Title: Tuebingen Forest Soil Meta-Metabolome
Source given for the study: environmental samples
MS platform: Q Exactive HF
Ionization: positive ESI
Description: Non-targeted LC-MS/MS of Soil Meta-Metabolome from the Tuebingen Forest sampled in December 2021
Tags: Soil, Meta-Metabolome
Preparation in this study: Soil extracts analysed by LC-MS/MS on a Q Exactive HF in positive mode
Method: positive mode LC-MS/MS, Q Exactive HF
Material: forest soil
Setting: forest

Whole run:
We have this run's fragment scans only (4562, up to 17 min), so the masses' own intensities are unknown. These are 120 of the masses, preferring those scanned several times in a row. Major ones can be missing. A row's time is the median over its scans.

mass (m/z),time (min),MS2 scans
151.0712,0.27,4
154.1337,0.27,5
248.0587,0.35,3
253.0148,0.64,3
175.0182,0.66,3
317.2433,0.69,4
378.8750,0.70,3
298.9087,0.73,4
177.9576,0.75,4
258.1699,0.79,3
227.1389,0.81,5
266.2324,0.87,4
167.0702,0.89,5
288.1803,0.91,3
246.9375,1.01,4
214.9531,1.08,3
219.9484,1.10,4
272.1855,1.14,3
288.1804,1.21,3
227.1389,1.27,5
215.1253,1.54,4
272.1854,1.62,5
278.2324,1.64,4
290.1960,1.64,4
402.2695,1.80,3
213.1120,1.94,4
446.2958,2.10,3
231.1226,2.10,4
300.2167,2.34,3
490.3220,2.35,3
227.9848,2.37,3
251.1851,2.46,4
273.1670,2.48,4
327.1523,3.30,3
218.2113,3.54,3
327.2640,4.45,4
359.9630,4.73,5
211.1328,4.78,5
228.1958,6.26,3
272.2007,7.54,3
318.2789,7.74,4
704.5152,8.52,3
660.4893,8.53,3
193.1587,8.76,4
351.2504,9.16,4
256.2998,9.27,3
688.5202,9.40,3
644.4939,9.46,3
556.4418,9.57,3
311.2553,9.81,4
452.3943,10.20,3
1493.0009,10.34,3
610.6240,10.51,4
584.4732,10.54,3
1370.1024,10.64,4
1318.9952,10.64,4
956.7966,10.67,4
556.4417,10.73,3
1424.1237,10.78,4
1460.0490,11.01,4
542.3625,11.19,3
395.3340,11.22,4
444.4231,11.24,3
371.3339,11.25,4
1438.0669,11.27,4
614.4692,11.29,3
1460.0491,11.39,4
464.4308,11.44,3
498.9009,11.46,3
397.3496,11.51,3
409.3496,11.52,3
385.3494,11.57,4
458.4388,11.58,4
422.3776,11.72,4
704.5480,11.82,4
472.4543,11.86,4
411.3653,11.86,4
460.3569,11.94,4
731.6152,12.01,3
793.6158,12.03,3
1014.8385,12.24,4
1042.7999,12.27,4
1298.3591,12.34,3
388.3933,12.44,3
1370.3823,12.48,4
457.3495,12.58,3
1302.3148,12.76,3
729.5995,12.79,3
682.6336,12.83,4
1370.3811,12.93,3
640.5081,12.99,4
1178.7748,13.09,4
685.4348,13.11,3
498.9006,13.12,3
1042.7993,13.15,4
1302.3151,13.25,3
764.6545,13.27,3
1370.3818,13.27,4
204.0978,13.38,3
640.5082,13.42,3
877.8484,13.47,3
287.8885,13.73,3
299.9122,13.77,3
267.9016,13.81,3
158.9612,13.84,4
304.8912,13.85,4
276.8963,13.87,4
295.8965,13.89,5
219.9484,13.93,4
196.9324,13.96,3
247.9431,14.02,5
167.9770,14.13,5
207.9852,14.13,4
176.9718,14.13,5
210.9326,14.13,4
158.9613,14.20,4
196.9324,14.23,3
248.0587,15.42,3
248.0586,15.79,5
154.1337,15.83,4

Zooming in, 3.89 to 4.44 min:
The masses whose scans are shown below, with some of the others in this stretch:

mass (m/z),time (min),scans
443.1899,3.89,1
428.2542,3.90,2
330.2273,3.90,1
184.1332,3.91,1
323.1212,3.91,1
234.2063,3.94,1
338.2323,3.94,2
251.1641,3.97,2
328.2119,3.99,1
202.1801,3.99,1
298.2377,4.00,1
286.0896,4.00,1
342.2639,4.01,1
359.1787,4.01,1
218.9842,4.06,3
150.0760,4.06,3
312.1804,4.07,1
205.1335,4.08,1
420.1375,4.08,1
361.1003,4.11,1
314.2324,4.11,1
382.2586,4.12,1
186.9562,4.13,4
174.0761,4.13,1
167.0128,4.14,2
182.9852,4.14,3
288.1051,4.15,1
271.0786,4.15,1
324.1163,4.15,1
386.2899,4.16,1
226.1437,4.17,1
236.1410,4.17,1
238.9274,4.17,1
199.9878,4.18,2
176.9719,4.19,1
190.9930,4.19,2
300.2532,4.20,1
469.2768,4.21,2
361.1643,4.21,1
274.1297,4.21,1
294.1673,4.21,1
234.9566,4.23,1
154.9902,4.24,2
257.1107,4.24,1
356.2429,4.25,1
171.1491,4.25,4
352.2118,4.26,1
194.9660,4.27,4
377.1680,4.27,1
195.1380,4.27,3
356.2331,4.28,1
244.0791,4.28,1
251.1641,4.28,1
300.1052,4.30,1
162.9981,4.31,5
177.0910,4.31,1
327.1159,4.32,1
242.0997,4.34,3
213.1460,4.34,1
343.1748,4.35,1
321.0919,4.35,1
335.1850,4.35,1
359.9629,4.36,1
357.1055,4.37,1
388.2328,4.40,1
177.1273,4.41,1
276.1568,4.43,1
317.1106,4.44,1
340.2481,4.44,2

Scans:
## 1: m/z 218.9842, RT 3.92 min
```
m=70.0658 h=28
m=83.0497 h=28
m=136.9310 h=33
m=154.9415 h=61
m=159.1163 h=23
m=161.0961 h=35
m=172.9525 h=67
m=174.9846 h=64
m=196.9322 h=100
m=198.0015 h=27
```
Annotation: No confident formula. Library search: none.

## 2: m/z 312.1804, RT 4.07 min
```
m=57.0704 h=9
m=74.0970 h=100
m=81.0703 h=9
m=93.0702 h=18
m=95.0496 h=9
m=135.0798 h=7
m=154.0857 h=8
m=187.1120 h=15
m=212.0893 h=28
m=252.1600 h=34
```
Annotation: Neutral losses: C2H4O2 to 252.1600. Ion formula probably C16H26NO5+. Confidence 0.84.

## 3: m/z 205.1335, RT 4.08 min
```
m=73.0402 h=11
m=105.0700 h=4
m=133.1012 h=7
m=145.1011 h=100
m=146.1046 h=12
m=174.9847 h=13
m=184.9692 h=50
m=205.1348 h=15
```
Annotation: Ion C12H17N2O+, likely [M+H]+ of C12H16N2O; structure open. Confidence 0.85.

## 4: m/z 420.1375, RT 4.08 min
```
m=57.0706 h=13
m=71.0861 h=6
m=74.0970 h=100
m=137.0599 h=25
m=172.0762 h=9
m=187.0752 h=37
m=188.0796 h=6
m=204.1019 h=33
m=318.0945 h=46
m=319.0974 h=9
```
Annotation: Small ions: 74.0970 C4H12N+, 71.0861 C5H11+. No confident formula. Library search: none.

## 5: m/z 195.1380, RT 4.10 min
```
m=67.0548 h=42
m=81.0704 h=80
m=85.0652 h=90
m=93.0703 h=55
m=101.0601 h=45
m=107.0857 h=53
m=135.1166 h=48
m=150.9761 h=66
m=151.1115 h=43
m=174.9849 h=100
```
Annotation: Neutral losses: C2H4O2 to 135.1166. Small ions: 107.0857 C8H11+, 101.0601 C5H9O2+, 93.0703 C7H9+, 85.0652 C5H9O+, 81.0704 C6H9+. No confident formula. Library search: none.

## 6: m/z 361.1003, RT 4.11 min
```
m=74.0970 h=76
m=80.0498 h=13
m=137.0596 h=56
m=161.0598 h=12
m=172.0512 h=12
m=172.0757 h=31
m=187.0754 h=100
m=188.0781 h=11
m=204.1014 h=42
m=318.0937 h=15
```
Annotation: Small ions: 80.0498 C5H6N+, 74.0970 C4H12N+. No confident formula. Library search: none.

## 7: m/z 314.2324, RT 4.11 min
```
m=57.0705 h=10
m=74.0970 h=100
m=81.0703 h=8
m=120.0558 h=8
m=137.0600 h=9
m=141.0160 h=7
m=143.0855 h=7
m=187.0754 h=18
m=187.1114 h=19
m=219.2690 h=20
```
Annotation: Ion formula probably C17H32NO4+. Confidence 0.84.

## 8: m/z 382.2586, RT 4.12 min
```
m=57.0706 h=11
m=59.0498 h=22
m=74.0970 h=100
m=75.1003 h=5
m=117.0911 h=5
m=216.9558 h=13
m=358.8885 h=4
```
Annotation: Ion formula probably C21H36NO5+. Confidence 0.80.

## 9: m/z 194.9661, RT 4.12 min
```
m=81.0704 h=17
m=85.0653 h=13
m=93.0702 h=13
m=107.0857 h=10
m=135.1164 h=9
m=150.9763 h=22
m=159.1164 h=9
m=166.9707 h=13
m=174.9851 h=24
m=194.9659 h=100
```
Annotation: Neutral losses: CO to 166.9707, CO2 to 150.9763. No confident formula. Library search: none.

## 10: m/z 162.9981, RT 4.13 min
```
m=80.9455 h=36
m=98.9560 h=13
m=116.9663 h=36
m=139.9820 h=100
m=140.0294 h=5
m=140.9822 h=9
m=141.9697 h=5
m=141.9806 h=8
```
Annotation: Likely inorganic or metal-containing ion. Confidence 0.80.

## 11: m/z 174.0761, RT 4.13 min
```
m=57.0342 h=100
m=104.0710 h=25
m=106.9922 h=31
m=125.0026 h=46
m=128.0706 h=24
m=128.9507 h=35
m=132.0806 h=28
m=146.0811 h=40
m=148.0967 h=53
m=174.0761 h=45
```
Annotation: Neutral losses: CO to 146.0811, CH2O2 to 128.0706. Ion formula probably C7H12NO4+.

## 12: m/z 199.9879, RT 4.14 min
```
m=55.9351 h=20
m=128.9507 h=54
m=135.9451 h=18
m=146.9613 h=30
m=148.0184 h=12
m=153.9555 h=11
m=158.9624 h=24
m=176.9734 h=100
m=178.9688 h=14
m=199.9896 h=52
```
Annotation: Likely inorganic or metal-containing ion. Confidence 0.65.

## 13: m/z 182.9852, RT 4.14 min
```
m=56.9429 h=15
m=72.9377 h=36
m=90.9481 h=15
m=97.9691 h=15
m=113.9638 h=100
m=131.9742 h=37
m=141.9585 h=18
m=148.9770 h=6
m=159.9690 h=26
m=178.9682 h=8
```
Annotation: Likely inorganic or metal-containing ion. Confidence 0.80.

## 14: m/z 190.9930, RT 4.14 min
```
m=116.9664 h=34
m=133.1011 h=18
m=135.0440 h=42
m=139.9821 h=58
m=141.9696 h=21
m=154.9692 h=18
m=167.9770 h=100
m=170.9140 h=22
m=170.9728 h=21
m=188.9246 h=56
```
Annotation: Likely inorganic or metal-containing ion. A better scan would help confirm this. Confidence 0.78.

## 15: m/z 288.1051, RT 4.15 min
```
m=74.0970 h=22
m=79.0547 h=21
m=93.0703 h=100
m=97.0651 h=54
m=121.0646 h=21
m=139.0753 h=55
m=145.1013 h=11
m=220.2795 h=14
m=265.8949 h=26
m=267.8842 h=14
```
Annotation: Small ions: 145.1013 C11H13+, 97.0651 C6H9O+, 93.0703 C7H9+, 79.0547 C6H7+, 74.0970 C4H12N+. No confident formula. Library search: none.

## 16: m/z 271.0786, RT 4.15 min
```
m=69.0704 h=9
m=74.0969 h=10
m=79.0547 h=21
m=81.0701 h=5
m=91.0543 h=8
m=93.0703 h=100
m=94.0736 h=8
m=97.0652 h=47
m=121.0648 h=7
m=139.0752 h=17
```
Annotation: Small ions: 97.0652 C6H9O+, 93.0703 C7H9+, 91.0543 C7H7+, 79.0547 C6H7+, 69.0704 C5H9+. Tentative formulas, best first: C16H15O2S+, score 0.56; C10H16NaO7+, score 0.25. The first would be C16H14O2S as [M+H]+. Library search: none.

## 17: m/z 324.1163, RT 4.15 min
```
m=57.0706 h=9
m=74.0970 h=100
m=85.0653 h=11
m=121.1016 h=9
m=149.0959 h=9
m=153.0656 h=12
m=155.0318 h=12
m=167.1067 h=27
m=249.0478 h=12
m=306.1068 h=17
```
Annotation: Neutral losses: H2O to 306.1068. Small ions: 121.1016 C9H13+, 85.0653 C5H9O+, 74.0970 C4H12N+. Tentative formulas, best first: C12H19N3NaO6+, score 0.10. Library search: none.

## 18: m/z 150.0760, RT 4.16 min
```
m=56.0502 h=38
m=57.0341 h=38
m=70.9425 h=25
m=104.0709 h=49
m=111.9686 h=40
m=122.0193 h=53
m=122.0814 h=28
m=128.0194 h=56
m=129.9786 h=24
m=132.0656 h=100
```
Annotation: Neutral losses: H2O to 132.0656, CO to 122.0814, CH2O2 to 104.0709. Ion C5H12NO4+, likely [M+H]+ of C5H11NO4; structure open. Much of the strong signal is not assigned to this ion.

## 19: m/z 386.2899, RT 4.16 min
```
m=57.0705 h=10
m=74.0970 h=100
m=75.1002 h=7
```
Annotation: Ion formula probably C21H40NO5+. Confidence 0.66.

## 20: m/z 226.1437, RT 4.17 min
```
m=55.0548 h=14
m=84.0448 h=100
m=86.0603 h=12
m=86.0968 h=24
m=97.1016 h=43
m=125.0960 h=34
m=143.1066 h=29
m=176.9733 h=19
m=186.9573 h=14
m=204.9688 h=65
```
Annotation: Neutral losses: C5H7NO3 to 97.1016. Ion formula probably C12H20NO3+. Confidence 0.84.

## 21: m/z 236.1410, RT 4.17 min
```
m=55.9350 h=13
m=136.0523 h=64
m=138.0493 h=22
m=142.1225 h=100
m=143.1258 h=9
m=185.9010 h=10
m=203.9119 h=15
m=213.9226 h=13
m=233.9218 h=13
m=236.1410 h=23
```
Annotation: Ion formula probably C11H23ClNO2+. A better scan would help confirm this. Confidence 0.71.
Possible structures for C11H22ClNO2 [M+H]+ (probability): 0.12 CC1(C)CC(O)CC(C)(C)N1OCCCl (in silico) | 0.88 other

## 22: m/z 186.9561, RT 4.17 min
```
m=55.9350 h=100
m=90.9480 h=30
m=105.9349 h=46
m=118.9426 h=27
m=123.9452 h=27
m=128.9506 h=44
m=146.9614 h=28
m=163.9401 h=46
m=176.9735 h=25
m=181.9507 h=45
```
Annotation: Likely inorganic or metal-containing ion. Confidence 0.80.

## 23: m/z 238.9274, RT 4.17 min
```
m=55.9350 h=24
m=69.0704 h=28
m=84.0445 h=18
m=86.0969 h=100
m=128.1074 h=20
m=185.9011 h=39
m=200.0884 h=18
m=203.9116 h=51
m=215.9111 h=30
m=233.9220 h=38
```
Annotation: No confident formula. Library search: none.

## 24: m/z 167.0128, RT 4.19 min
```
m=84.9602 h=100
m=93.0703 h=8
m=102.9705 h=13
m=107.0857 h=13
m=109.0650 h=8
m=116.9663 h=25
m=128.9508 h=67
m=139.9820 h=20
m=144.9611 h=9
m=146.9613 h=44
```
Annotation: Likely inorganic or metal-containing ion. A better scan would help confirm this. Confidence 0.78.

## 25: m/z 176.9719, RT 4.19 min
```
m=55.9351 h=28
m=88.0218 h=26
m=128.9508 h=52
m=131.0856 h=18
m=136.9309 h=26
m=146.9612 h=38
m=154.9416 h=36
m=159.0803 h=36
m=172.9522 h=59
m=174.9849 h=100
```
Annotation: Probably not a sample metabolite as such: iron adduct ion, FeC4H6N2ONa+. Confidence 0.95.

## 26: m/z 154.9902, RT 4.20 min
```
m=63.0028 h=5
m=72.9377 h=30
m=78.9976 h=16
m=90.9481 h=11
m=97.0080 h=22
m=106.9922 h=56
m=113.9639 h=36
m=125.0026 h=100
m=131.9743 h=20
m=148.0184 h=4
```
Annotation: Probably not a sample metabolite as such: iron adduct ion, FeC4H7N2O+. A better scan would help confirm this. Confidence 0.89.

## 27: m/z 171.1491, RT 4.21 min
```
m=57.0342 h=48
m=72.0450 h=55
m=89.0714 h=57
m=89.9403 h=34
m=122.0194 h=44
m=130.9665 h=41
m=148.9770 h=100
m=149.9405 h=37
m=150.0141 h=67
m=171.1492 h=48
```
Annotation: The ion is C9H19N2O+. Much of the strong signal is not assigned to this ion.

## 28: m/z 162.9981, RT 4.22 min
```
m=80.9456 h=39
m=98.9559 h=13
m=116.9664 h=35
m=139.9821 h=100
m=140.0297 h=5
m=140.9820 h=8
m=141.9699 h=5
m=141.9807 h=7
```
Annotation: Likely inorganic or metal-containing ion. Confidence 0.80.

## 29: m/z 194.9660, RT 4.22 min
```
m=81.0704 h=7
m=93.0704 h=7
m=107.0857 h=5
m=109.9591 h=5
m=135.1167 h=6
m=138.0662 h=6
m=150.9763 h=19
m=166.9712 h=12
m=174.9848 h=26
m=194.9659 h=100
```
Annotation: Neutral losses: CO to 166.9712, CO2 to 150.9763. No confident formula. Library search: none.

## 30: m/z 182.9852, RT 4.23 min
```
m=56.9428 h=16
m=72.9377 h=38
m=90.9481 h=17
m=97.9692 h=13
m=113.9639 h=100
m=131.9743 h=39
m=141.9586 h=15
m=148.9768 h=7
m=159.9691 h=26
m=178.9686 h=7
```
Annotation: Likely inorganic or metal-containing ion. Confidence 0.80.

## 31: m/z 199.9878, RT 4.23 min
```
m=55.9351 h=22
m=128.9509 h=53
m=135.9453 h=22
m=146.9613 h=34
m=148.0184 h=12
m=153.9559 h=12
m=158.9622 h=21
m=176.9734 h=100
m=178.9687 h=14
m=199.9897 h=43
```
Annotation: Likely inorganic or metal-containing ion. Confidence 0.80.

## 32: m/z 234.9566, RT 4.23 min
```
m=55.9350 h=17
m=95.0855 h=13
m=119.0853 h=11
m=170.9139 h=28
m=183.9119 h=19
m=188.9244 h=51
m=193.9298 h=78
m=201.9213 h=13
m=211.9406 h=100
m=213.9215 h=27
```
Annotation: Probably not a sample metabolite as such: iron adduct ion, FeC5H8N2O3Cl+. Confidence 0.69.

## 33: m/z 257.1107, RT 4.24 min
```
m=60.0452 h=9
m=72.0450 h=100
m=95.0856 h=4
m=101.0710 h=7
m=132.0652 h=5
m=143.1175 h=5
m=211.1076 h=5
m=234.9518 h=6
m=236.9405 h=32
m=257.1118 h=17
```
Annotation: Small ions: 101.0710 C4H9N2O+, 72.0450 C3H6NO+. No confident formula. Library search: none.

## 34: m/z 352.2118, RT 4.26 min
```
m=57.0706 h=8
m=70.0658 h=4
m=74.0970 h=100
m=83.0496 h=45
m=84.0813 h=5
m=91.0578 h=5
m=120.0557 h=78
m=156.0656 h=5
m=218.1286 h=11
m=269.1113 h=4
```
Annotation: Ion formula probably C19H30NO5+. Confidence 0.82.

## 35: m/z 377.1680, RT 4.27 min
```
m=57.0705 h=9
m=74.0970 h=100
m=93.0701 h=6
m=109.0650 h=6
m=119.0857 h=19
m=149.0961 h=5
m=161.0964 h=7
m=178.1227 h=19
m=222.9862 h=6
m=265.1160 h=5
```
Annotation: Small ions: 119.0857 C9H11+, 109.0650 C7H9O+, 93.0701 C7H9+, 74.0970 C4H12N+, 57.0705 C4H9+. Tentative formulas, best first: C17H26N2NaO6+, score 0.13. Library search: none.

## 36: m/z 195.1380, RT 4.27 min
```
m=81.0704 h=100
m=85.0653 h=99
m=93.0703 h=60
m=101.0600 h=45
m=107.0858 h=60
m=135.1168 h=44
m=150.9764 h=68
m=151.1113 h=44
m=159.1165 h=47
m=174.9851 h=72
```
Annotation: The ion is C12H19O2+. Confidence 1.00.

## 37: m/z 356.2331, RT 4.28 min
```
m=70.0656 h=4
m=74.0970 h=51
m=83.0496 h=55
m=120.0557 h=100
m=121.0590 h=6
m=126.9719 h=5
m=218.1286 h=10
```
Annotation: Small ions: 120.0557 C6H6N3+, 83.0496 C5H7O+, 74.0970 C4H12N+. Tentative formulas, best first: C21H30N3O2+, score 0.74. The first would be C21H29N3O2 as [M+H]+. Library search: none.

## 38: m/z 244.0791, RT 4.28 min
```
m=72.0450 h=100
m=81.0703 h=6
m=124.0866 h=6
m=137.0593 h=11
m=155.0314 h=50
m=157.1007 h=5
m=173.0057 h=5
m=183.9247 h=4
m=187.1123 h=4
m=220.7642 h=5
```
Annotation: Small ions: 72.0450 C3H6NO+. No confident formula. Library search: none.

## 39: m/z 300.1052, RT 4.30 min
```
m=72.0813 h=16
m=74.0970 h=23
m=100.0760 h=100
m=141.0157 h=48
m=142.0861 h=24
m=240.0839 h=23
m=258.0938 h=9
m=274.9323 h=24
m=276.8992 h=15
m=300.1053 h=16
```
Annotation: Neutral losses: C2H4O2 to 240.0839. Small ions: 100.0760 C5H10NO+, 74.0970 C4H12N+, 72.0813 C4H10N+. No confident formula. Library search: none.

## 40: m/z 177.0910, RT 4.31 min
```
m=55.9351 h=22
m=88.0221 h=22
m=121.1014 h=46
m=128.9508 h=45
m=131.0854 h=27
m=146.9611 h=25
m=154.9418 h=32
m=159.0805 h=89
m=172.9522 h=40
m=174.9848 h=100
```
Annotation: Neutral losses: H2O to 159.0805, CH2O2 to 131.0854. Ion formula probably C11H13O2+. Much of the strong signal is not assigned to this ion.

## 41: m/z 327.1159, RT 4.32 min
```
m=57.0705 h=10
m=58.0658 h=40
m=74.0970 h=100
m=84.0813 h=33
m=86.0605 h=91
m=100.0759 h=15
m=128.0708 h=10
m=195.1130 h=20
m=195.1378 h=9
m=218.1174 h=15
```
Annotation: Small ions: 100.0759 C5H10NO+, 86.0605 C4H8NO+, 84.0813 C5H10N+, 74.0970 C4H12N+, 58.0658 C3H8N+. Tentative formulas, best first: C18H19N2O2S+, score 0.72; C12H20N2NaO7+, score 0.28. The first would be C18H18N2O2S as [M+H]+. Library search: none.

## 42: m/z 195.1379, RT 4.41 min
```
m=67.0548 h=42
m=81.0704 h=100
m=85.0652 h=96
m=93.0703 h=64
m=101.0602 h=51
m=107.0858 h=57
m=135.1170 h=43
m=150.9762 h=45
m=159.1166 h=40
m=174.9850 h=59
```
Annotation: The ion is C12H19O2+. Confidence 1.00.

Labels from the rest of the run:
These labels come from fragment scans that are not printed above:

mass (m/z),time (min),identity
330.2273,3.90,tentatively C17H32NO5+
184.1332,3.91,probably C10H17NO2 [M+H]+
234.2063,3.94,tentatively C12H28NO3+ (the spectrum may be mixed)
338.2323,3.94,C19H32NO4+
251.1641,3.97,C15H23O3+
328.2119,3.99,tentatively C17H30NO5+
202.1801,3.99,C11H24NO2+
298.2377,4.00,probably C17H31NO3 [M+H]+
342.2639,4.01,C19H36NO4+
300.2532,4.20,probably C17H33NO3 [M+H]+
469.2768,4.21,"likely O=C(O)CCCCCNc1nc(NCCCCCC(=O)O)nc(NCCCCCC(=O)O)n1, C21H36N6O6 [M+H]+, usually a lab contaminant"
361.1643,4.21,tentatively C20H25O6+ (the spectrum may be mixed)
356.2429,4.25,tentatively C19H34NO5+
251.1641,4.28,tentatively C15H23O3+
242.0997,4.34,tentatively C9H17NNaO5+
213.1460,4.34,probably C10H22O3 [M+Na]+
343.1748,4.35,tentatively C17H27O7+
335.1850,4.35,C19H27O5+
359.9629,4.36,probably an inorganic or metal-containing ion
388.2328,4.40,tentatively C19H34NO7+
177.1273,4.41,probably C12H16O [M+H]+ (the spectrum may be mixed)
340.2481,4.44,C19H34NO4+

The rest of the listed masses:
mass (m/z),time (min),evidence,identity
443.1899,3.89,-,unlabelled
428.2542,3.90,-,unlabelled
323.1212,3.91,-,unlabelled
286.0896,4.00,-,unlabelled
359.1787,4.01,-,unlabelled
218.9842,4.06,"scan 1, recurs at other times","unlabelled (perhaps background, or a peak's tail)"
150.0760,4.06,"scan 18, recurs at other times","probably C5H11NO4 [M+H]+ (the spectrum may be mixed) (perhaps background, or a peak's tail)"
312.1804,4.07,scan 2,tentatively C16H26NO5+
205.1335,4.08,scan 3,probably C12H16N2O [M+H]+
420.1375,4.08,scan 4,unlabelled
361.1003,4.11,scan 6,unlabelled
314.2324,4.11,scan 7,tentatively C17H32NO4+
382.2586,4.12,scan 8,tentatively C21H36NO5+
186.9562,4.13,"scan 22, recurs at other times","probably an inorganic or metal-containing ion (perhaps background, or a peak's tail)"
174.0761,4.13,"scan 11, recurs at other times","tentatively C7H12NO4+ (perhaps background, or a peak's tail)"
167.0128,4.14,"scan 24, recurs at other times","probably an inorganic or metal-containing ion (perhaps background, or a peak's tail)"
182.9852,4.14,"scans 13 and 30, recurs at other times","probably an inorganic or metal-containing ion (perhaps background, or a peak's tail)"
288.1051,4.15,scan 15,unlabelled
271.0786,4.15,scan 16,unlabelled
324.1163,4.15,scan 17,unlabelled
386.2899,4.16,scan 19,tentatively C21H40NO5+
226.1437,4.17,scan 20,tentatively C12H20NO3+
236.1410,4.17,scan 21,tentatively C11H23ClNO2+
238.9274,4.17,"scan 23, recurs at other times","unlabelled (perhaps background, or a peak's tail)"
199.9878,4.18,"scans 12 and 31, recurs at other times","probably an inorganic or metal-containing ion (perhaps background, or a peak's tail)"
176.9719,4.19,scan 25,probably an iron adduct ion
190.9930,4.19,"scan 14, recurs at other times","probably an inorganic or metal-containing ion (perhaps background, or a peak's tail)"
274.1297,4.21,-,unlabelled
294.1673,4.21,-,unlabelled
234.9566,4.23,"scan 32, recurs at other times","probably an iron adduct ion (perhaps background, or a peak's tail)"
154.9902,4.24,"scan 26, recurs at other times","probably an iron adduct ion (perhaps background, or a peak's tail)"
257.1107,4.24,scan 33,unlabelled
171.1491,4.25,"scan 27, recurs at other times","probably C9H19N2O+ (the spectrum may be mixed) (perhaps background, or a peak's tail)"
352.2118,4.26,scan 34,tentatively C19H30NO5+
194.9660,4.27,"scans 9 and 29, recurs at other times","unlabelled (perhaps background, or a peak's tail)"
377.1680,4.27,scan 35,unlabelled
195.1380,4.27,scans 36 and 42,C12H19O2+
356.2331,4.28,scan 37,unlabelled
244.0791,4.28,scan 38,unlabelled
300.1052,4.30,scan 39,unlabelled
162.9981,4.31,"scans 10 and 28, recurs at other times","probably an inorganic or metal-containing ion (perhaps background, or a peak's tail)"
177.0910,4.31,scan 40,tentatively C11H13O2+ (the spectrum may be mixed)
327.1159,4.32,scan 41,unlabelled
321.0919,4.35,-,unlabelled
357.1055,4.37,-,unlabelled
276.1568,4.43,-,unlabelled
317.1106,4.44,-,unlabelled